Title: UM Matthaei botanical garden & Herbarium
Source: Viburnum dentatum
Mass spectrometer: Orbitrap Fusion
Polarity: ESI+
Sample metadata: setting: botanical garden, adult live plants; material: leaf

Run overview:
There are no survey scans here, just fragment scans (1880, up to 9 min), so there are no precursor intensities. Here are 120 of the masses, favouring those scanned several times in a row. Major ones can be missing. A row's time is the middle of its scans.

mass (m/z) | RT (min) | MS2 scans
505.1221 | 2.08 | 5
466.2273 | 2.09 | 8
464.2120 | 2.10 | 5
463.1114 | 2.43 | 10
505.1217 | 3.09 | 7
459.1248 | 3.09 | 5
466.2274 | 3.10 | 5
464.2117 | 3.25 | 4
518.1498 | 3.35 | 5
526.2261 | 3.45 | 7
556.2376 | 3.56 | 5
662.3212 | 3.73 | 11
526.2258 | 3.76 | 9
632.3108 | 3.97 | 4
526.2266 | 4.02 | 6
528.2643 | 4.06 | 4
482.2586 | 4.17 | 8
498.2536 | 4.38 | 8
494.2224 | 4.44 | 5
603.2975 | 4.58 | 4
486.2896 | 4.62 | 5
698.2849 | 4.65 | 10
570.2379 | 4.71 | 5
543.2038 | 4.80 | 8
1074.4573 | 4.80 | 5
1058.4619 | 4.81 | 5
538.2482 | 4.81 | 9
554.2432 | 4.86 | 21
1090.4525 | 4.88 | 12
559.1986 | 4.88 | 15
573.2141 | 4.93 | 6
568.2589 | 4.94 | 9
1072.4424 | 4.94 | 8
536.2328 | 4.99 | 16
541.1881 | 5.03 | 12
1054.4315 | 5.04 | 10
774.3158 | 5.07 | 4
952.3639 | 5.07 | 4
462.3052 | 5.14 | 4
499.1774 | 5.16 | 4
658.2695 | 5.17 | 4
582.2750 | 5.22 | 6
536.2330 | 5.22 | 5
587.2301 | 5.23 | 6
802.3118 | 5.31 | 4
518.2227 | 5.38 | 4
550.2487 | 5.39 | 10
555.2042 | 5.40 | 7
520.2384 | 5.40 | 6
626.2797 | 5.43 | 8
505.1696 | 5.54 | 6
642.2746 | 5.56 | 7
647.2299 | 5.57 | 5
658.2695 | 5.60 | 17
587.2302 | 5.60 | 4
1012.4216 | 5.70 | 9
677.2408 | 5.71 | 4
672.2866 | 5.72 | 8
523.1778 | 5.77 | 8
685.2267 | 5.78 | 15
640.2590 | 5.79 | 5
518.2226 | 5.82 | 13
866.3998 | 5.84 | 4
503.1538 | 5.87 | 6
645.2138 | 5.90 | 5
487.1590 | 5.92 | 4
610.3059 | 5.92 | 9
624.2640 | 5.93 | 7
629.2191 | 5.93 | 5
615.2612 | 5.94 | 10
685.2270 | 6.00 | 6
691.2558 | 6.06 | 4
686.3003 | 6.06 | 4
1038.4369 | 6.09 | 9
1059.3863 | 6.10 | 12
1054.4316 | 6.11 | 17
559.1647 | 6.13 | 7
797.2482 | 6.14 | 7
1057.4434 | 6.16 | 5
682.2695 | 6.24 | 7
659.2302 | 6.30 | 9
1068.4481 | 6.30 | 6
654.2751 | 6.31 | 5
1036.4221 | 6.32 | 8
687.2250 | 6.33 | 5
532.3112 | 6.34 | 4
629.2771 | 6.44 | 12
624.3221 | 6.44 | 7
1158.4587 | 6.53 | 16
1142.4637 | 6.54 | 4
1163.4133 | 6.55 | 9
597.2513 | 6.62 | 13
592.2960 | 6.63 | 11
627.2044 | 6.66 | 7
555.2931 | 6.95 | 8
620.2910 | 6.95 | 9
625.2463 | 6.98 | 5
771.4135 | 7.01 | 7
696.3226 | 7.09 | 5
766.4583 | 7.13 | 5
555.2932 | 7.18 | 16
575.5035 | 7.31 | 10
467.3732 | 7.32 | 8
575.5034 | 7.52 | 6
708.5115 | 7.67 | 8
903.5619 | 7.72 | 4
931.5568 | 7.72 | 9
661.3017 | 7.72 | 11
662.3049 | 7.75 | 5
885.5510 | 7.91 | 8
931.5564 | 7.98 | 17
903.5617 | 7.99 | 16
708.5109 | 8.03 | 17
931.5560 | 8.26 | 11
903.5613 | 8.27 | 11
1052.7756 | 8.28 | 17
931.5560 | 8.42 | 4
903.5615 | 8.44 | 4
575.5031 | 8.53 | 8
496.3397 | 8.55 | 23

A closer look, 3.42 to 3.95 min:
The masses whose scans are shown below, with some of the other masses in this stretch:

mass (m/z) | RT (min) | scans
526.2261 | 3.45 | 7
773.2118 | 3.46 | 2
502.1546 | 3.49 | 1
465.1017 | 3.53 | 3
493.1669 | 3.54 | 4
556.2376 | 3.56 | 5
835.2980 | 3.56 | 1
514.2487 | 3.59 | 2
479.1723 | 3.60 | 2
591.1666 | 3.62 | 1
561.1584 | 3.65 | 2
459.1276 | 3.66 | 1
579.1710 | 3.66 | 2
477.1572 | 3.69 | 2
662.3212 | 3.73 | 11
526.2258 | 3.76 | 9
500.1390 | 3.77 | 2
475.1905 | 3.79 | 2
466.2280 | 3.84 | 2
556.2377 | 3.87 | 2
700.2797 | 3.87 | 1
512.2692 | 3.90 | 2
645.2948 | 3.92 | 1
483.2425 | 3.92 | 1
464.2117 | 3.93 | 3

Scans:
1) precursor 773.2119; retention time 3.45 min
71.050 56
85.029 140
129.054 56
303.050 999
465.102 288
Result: Likely formula C33H40O21 ([M+H]+, ion C33H41O21+). Confidence 1.00.
Possible structures for C33H40O21 [M+H]+ (probability):
- 8% CC1OC(OC2C(Oc3c(-c4ccc(O)c(O)c4)oc4cc(OC5OC(CO)C(O)C(O)C5O)cc(O)c4c3=O)OC(CO)C(O)C2O)C(O)C(O)C1O
- 4% CC1OC(OCC2OC(Oc3c(-c4ccc(O)cc4)oc4cc(O)c(OC5OC(CO)C(O)C(O)C5O)c(O)c4c3=O)C(O)C(O)C2O)C(O)C(O)C1O
- 3% CC1OC(OCC2OC(Oc3cc(O)c4c(=O)c(OC5OC(CO)C(O)C(O)C5O)c(-c5ccc(O)c(O)c5)oc4c3)C(O)C(O)C2O)C(O)C(O)C1O
- 85% none of these
Peak assignments:
- 465.102 = C21H21O12+
- 303.050 = C15H11O7+
- 129.054 = C6H9O3+
- 85.029 = C4H5O2+
- 71.050 = C4H7O+

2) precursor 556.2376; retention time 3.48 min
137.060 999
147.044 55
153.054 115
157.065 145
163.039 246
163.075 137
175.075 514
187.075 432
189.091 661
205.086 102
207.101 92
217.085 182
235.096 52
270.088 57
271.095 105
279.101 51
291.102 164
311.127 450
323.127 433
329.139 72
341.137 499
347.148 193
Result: [M+NH4]+ of C26H34O12; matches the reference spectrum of C1(c2ccc(OC3OC(CO)C(O)C(O)C3O)c(OC)c2)OCC(C(O)c2ccc(O)c(OC)c2)C1CO. A positional isomer or stereoisomer could give the same spectrum.
Peak assignments:
- 291.102 = C19H15O3+
- 207.101 = C12H15O3+
- 205.086 = C12H13O3+
- 189.091 = C12H13O2+
- 187.075 = C12H11O2+
- 175.075 = C11H11O2+
- 163.075 = C10H11O2+
- 157.065 = C11H9O+
- 153.054 = C8H9O3+
- 137.060 = C8H9O2+

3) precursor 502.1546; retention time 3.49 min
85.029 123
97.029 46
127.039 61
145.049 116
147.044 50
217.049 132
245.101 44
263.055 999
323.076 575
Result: Likely formula C21H24O13 ([M+NH4]+, ion C21H28NO13+). Confidence 0.99.
Possible structures for C21H24O13 [M+NH4]+ (probability):
- 7% O=C1CC(c2ccc(O)cc2)C2(O1)C(=O)OC1C(OC3OC(CO)C(O)C(O)C3O)COC12O
- 4% O=C1CC(c2ccc(O)cc2)C2(O1)C(=O)OC1C(O)COC12OC1OC(CO)C(O)C(O)C1O
- 89% none of these
Peak assignments:
- 323.076 = C15H15O8+ (C6H13NO5 lost)
- 263.055 = C13H11O6+
- 245.101 = C11H17O6+
- 217.049 = C12H9O4+
- 147.044 = C9H7O2+
- 145.049 = C6H9O4+
- 127.039 = C6H7O3+
- 97.029 = C5H5O2+
- 85.029 = C4H5O2+

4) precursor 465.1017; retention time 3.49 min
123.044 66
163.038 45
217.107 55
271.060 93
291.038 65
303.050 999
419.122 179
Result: Composition C21H21O12+; not identified further. Confidence 1.00.
Peak assignments:
- 303.050 = C15H11O7+ (C6H10O5 lost)
- 271.060 = C15H11O5+ (C6H10O7 lost)
- 163.038 = C9H7O3+
- 123.044 = C7H7O2+

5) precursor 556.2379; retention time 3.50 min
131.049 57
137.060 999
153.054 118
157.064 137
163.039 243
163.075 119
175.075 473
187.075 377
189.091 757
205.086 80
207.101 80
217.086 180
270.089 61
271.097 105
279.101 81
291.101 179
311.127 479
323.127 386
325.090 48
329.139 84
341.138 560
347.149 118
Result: C26H34O12, [M+NH4]+, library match (level 2). SMILES COc1cc(C(O)C2COC(c3ccc(OC4OC(CO)C(O)C(O)C4O)c(OC)c3)C2CO)ccc1O Regioisomers cannot be ruled out by MS2.
Peak assignments:
- 279.101 = C18H15O3+
- 271.097 = C16H15O4+
- 217.086 = C13H13O3+
- 207.101 = C12H15O3+
- 205.086 = C12H13O3+
- 189.091 = C12H13O2+
- 187.075 = C12H11O2+
- 175.075 = C11H11O2+
- 163.075 = C10H11O2+
- 157.064 = C11H9O+
- 153.054 = C8H9O3+
- 137.060 = C8H9O2+

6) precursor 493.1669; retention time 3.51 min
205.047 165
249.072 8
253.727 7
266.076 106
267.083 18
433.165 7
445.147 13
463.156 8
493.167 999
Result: Likely formula C22H30O11 ([M+Na]+, ion C22H30NaO11+). Confidence 0.98.
Possible structures for C22H30O11 [M+Na]+ (probability):
- 18% COc1cc(C(O)C(CO)Oc2c(OC)cc(C(O)C(O)CO)cc2OC)cc(OC)c1O (in silico)
- 82% none of these
Peak assignments:
- 493.167 = C22H30NaO11+ precursor
- 445.147 = C21H26NaO9+ (CH4O2 lost)
- 266.076 = C11H15NaO6+•
- 205.047 = C9H10NaO4+

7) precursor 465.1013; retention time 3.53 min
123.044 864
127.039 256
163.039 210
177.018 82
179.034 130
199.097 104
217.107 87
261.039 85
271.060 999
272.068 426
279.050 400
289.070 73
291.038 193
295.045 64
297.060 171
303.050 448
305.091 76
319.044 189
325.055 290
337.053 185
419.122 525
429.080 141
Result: Composition C21H21O12+; not identified further. Confidence 1.00.
Peak assignments:
- 325.055 = C14H13O9+ (C7H8O3 lost)
- 319.044 = C15H11O8+ (C6H10O4 lost)
- 303.050 = C15H11O7+ (C6H10O5 lost)
- 297.060 = C13H13O8+ (C8H8O4 lost)
- 295.045 = C13H11O8+ (C8H10O4 lost)
- 289.070 = C15H13O6+ (C6H8O6 lost)
- 279.050 = C13H11O7+ (C8H10O5 lost)
- 272.068 = C15H12O5+•
- 271.060 = C15H11O5+ (C6H10O7 lost)
- 261.039 = C13H9O6+
- 199.097 = C10H15O4+
- 179.034 = C9H7O4+
- 177.018 = C9H5O4+
- 163.039 = C9H7O3+
- 127.039 = C6H7O3+
- 123.044 = C7H7O2+

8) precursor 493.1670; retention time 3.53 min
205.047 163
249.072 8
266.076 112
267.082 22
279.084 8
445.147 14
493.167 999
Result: Likely formula C22H30O11 ([M+Na]+, ion C22H30NaO11+). Confidence 0.98.
Possible structures for C22H30O11 [M+Na]+ (probability):
- 18% COc1cc(C(O)C(CO)Oc2c(OC)cc(C(O)C(O)CO)cc2OC)cc(OC)c1O (in silico)
- 82% none of these
Peak assignments:
- 493.167 = C22H30NaO11+ precursor
- 445.147 = C21H26NaO9+ (CH4O2 lost)
- 279.084 = C12H16NaO6+
- 266.076 = C11H15NaO6+•
- 205.047 = C9H10NaO4+

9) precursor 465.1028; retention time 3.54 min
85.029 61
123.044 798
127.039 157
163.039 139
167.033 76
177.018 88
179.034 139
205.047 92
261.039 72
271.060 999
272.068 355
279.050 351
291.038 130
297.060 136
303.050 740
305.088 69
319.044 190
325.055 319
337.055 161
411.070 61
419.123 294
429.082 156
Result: Composition C21H21O12+; not identified further. Confidence 1.00.
Peak assignments:
- 429.082 = C21H17O10+ (2 H2O lost)
- 337.055 = C15H13O9+ (C6H8O3 lost)
- 325.055 = C14H13O9+ (C7H8O3 lost)
- 303.050 = C15H11O7+ (C6H10O5 lost)
- 297.060 = C13H13O8+ (C8H8O4 lost)
- 279.050 = C13H11O7+ (C8H10O5 lost)
- 272.068 = C15H12O5+•
- 271.060 = C15H11O5+ (C6H10O7 lost)
- 261.039 = C13H9O6+
- 179.034 = C9H7O4+
- 177.018 = C9H5O4+
- 163.039 = C9H7O3+
- 127.039 = C6H7O3+
- 123.044 = C7H7O2+
- 85.029 = C4H5O2+

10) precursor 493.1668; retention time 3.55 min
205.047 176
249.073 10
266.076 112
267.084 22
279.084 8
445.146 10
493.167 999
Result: Likely formula C22H30O11 ([M+Na]+, ion C22H30NaO11+). Confidence 0.98.
Possible structures for C22H30O11 [M+Na]+ (probability):
- 18% COc1cc(C(O)C(CO)Oc2c(OC)cc(C(O)C(O)CO)cc2OC)cc(OC)c1O (in silico)
- 82% none of these
Peak assignments:
- 493.167 = C22H30NaO11+ precursor
- 279.084 = C12H16NaO6+
- 267.084 = C11H16NaO6+
- 266.076 = C11H15NaO6+•
- 249.073 = C11H14NaO5+
- 205.047 = C9H10NaO4+

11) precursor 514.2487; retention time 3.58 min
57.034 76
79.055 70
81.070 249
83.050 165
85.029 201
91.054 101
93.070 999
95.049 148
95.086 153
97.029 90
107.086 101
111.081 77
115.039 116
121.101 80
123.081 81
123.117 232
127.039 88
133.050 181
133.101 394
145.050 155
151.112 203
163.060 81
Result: Likely formula C21H36O13 ([M+NH4]+, ion C21H40NO13+). Confidence 1.00.
Peak assignments:
- 163.060 = C6H11O5+
- 151.112 = C10H15O+
- 145.050 = C6H9O4+
- 133.101 = C10H13+
- 133.050 = C5H9O4+
- 127.039 = C6H7O3+
- 123.117 = C9H15+
- 123.081 = C8H11O+
- 121.101 = C9H13+
- 115.039 = C5H7O3+
- 111.081 = C7H11O+
- 107.086 = C8H11+
- 97.029 = C5H5O2+
- 95.086 = C7H11+
- 95.049 = C6H7O+
- 93.070 = C7H9+
- 91.054 = C7H7+
- 85.029 = C4H5O2+
- 83.050 = C5H7O+
- 81.070 = C6H9+
- 79.055 = C6H7+
- 57.034 = C3H5O+

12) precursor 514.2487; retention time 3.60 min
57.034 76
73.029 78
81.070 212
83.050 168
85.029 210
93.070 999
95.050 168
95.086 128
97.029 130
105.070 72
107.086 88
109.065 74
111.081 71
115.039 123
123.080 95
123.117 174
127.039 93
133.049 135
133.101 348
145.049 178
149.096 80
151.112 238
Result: Likely formula C21H36O13 ([M+NH4]+, ion C21H40NO13+). Confidence 0.99.
Peak assignments:
- 151.112 = C10H15O+
- 149.096 = C10H13O+
- 145.049 = C6H9O4+
- 133.101 = C10H13+
- 133.049 = C5H9O4+
- 127.039 = C6H7O3+
- 123.117 = C9H15+
- 123.080 = C8H11O+
- 115.039 = C5H7O3+
- 111.081 = C7H11O+
- 109.065 = C7H9O+
- 107.086 = C8H11+
- 105.070 = C8H9+
- 97.029 = C5H5O2+
- 95.086 = C7H11+
- 95.050 = C6H7O+
- 93.070 = C7H9+
- 85.029 = C4H5O2+
- 83.050 = C5H7O+
- 81.070 = C6H9+
- 73.029 = C3H5O2+
- 57.034 = C3H5O+

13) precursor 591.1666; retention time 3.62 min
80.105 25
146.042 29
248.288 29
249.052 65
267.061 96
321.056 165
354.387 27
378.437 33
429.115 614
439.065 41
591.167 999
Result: [M+Na]+ of C26H32O14; a weak lead is O=C(OCc1ccccc1)c1c(OC2OC(CO)C(O)C(O)C2O)cccc1OC1OC(CO)C(O)C(O)C1O or something close to it. Confidence 0.51.
Possible structures for C26H32O14 [M+Na]+ (probability):
- 23% O=C(OCc1ccccc1)c1c(OC2OC(CO)C(O)C(O)C2O)cccc1OC1OC(CO)C(O)C(O)C1O
- 11% O=C(OCc1ccccc1)c1cccc(OC2OC(CO)C(O)C(O)C2O)c1OC1OC(CO)C(O)C(O)C1O
- 66% none of these
Peak assignments:
- 591.167 = C26H32NaO14+ precursor
- 429.115 = C20H22NaO9+ (C6H10O5 lost)
- 249.052 = C14H10NaO3+

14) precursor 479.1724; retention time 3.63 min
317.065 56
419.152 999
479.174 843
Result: Candidate ion formulas, none certain: C24H31O8S+, score 0.40. Mass differences fit C2H4O2 to 419.152.

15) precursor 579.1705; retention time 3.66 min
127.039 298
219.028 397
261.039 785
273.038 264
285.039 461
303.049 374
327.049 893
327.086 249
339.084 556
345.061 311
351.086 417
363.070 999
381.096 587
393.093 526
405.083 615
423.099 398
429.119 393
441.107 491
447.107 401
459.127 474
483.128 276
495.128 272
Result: Ion formula probably C27H31O14+. Confidence 0.63.
Peak assignments:
- 495.128 = C26H23O10+
- 483.128 = C25H23O10+
- 447.107 = C25H19O8+
- 429.119 = C22H21O9+ (C5H10O5 lost)
- 405.083 = C19H17O10+ (C8H14O4 lost)
- 381.096 = C21H17O7+ (C6H14O7 lost)
- 363.070 = C17H15O9+
- 351.086 = C20H15O6+
- 345.061 = C17H13O8+
- 327.086 = C18H15O6+
- 327.049 = C17H11O7+
- 303.049 = C15H11O7+
- 285.039 = C15H9O6+
- 261.039 = C13H9O6+
- 219.028 = C11H7O5+
- 127.039 = C6H7O3+

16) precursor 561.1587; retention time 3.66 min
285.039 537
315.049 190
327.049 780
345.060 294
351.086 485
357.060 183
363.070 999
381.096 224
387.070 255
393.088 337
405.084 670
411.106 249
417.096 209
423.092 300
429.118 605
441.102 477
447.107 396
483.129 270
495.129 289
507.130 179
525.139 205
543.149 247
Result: Likely formula C27H28O13 ([M+H]+, ion C27H29O13+). Confidence 0.77.
Peak assignments:
- 543.149 = C27H27O12+ (H2O lost)
- 525.139 = C27H25O11+ (2 H2O lost)
- 507.130 = C27H23O10+ (3 H2O lost)
- 495.129 = C26H23O10+
- 483.129 = C25H23O10+ (C2H6O3 lost)
- 447.107 = C25H19O8+
- 441.102 = C19H21O12+ (C8H8O lost)
- 429.118 = C22H21O9+ (C5H8O4 lost)
- 423.092 = C19H19O11+ (C8H10O2 lost)
- 387.070 = C19H15O9+ (C8H14O4 lost)
- 381.096 = C21H17O7+ (C6H12O6 lost)
- 363.070 = C17H15O9+ (C10H14O4 lost)
- 357.060 = C18H13O8+
- 351.086 = C20H15O6+
- 345.060 = C17H13O8+
- 327.049 = C17H11O7+
- 315.049 = C16H11O7+
- 285.039 = C15H9O6+

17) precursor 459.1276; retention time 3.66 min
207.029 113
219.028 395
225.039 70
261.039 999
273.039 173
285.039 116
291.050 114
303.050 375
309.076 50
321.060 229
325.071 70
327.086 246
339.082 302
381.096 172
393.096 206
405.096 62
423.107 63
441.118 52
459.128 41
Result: Composition C23H23O10+; not identified further. Confidence 0.99.
Peak assignments:
- 459.128 = C23H23O10+ precursor
- 441.118 = C23H21O9+ (H2O lost)
- 423.107 = C23H19O8+ (2 H2O lost)
- 405.096 = C23H17O7+ (3 H2O lost)
- 393.096 = C22H17O7+
- 381.096 = C21H17O7+ (C2H6O3 lost)
- 327.086 = C18H15O6+ (C5H8O4 lost)
- 325.071 = C18H13O6+ (C5H10O4 lost)
- 321.060 = C15H13O8+ (C8H10O2 lost)
- 309.076 = C18H13O5+ (C5H10O5 lost)
- 303.050 = C15H11O7+ (C8H12O3 lost)
- 291.050 = C14H11O7+ (C9H12O3 lost)
- 285.039 = C15H9O6+ (C8H14O4 lost)
- 273.039 = C14H9O6+ (C9H14O4 lost)
- 261.039 = C13H9O6+ (C10H14O4 lost)
- 225.039 = C10H9O6+
- 219.028 = C11H7O5+
- 207.029 = C10H7O5+

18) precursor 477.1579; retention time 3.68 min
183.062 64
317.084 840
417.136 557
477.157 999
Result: Ion formula probably C18H30NaO13+. Another ion of the same compound would help confirm this. Confidence 0.59.
Peak assignments:
- 477.157 = C18H30NaO13+ precursor
- 417.136 = C16H26NaO11+ (C2H4O2 lost)
- 317.084 = C11H18NaO9+ (C7H12O4 lost)
- 183.062 = C7H12NaO4+

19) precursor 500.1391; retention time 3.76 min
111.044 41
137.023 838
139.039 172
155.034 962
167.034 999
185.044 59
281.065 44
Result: Likely formula C21H22O13 ([M+NH4]+, ion C21H26NO13+). Confidence 0.99.
Possible structures for C21H22O13 [M+NH4]+ (probability):
- 15% O=C(O)Cc1c(O)cc(OC2OC(CO)C(O)C(O)C2O)cc1OC(=O)c1ccc(O)c(O)c1
- 4% O=C(O)Cc1c(O)cc(O)cc1OC1OC(COC(=O)c2ccc(O)c(O)c2)C(O)C(O)C1O (in silico)
- 81% none of these
Peak assignments:
- 281.065 = C13H13O7+
- 185.044 = C8H9O5+
- 167.034 = C8H7O4+
- 155.034 = C7H7O4+
- 139.039 = C7H7O3+
- 137.023 = C7H5O3+
- 111.044 = C6H7O2+

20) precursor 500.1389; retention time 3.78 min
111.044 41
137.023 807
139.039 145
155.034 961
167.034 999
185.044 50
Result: Likely formula C21H22O13 ([M+NH4]+, ion C21H26NO13+). Confidence 0.99.
Possible structures for C21H22O13 [M+NH4]+ (probability):
- 15% O=C(O)Cc1c(O)cc(OC2OC(CO)C(O)C(O)C2O)cc1OC(=O)c1ccc(O)c(O)c1
- 4% O=C(O)Cc1c(O)cc(O)cc1OC1OC(COC(=O)c2ccc(O)c(O)c2)C(O)C(O)C1O (in silico)
- 81% none of these
Peak assignments:
- 185.044 = C8H9O5+
- 167.034 = C8H7O4+
- 155.034 = C7H7O4+
- 139.039 = C7H7O3+
- 137.023 = C7H5O3+
- 111.044 = C6H7O2+

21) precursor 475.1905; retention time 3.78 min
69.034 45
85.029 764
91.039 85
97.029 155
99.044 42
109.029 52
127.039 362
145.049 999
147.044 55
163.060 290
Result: [M+NH4]+ of amygdalin (C20H27NO11); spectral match. N#CC(OC1OC(COC2OC(CO)C(O)C(O)C2O)C(O)C(O)C1O)c1ccccc1 Isomers are not excluded.
Peak assignments:
- 163.060 = C6H11O5+
- 145.049 = C6H9O4+
- 127.039 = C6H7O3+
- 109.029 = C6H5O2+
- 99.044 = C5H7O2+
- 97.029 = C5H5O2+
- 91.039 = C3H7O3+
- 85.029 = C4H5O2+
- 69.034 = C4H5O+

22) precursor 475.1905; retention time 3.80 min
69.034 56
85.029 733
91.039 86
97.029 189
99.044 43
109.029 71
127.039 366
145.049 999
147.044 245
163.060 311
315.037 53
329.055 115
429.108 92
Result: [M+NH4]+, C20H27NO11, N#CC(OC1OC(COC2OC(CO)C(O)C(O)C2O)C(O)C(O)C1O)c1ccccc1, amygdalin [level 2] Regioisomers cannot be ruled out by MS2.
Peak assignments:
- 163.060 = C6H11O5+
- 145.049 = C6H9O4+
- 127.039 = C6H7O3+
- 109.029 = C6H5O2+
- 99.044 = C5H7O2+
- 97.029 = C5H5O2+
- 91.039 = C3H7O3+
- 85.029 = C4H5O2+
- 69.034 = C4H5O+

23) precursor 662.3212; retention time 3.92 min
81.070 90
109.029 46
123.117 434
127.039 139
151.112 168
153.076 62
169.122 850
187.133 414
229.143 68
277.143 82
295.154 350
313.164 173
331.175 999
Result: Likely formula C27H48O17 ([M+NH4]+, ion C27H52NO17+). Confidence 0.88.
Peak assignments:
- 331.175 = C16H27O7+
- 313.164 = C16H25O6+
- 295.154 = C16H23O5+
- 277.143 = C16H21O4+
- 229.143 = C12H21O4+
- 187.133 = C10H19O3+
- 169.122 = C10H17O2+
- 153.076 = C5H13O5+
- 151.112 = C10H15O+
- 127.039 = C6H7O3+
- 123.117 = C9H15+
- 109.029 = C6H5O2+
- 81.070 = C6H9+

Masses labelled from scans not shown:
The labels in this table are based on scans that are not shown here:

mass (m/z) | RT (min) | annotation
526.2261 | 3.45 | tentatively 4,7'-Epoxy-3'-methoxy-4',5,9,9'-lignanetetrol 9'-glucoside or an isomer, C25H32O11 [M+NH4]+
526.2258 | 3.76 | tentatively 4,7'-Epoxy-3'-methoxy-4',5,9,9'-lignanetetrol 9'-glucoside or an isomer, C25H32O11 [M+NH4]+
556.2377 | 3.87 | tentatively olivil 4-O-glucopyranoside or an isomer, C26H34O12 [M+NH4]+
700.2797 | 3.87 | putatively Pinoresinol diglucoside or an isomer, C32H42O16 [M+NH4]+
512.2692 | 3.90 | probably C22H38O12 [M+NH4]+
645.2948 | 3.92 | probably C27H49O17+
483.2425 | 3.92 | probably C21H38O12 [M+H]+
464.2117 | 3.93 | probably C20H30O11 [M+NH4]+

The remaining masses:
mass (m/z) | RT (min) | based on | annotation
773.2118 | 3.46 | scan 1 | probably C33H40O21 [M+H]+
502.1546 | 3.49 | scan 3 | probably C21H24O13 [M+NH4]+
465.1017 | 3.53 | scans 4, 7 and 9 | C21H21O12+
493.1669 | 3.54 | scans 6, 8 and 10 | probably C22H30O11 [M+Na]+
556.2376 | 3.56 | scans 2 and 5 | putatively COc1cc(C(O)C2COC(c3ccc(OC4OC(CO)C(O)C(O)C4O)c(OC)c3)C2CO)ccc1O or an isomer, C26H34O12 [M+NH4]+
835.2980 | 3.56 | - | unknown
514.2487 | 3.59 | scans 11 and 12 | probably C21H36O13 [M+NH4]+
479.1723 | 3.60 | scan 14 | unknown
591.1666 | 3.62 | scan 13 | tentatively O=C(OCc1ccccc1)c1c(OC2OC(CO)C(O)C(O)C2O)cccc1OC1OC(CO)C(O)C(O)C1O or an isomer, C26H32O14 [M+Na]+
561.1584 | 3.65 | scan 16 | probably C27H28O13 [M+H]+
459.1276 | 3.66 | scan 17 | C23H23O10+
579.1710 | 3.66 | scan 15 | tentatively C27H31O14+
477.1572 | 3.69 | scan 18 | tentatively C18H30NaO13+
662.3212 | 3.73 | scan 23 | probably C27H48O17 [M+NH4]+
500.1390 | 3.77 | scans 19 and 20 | probably C21H22O13 [M+NH4]+
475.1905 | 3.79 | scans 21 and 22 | putatively amygdalin or an isomer, C20H27NO11 [M+NH4]+
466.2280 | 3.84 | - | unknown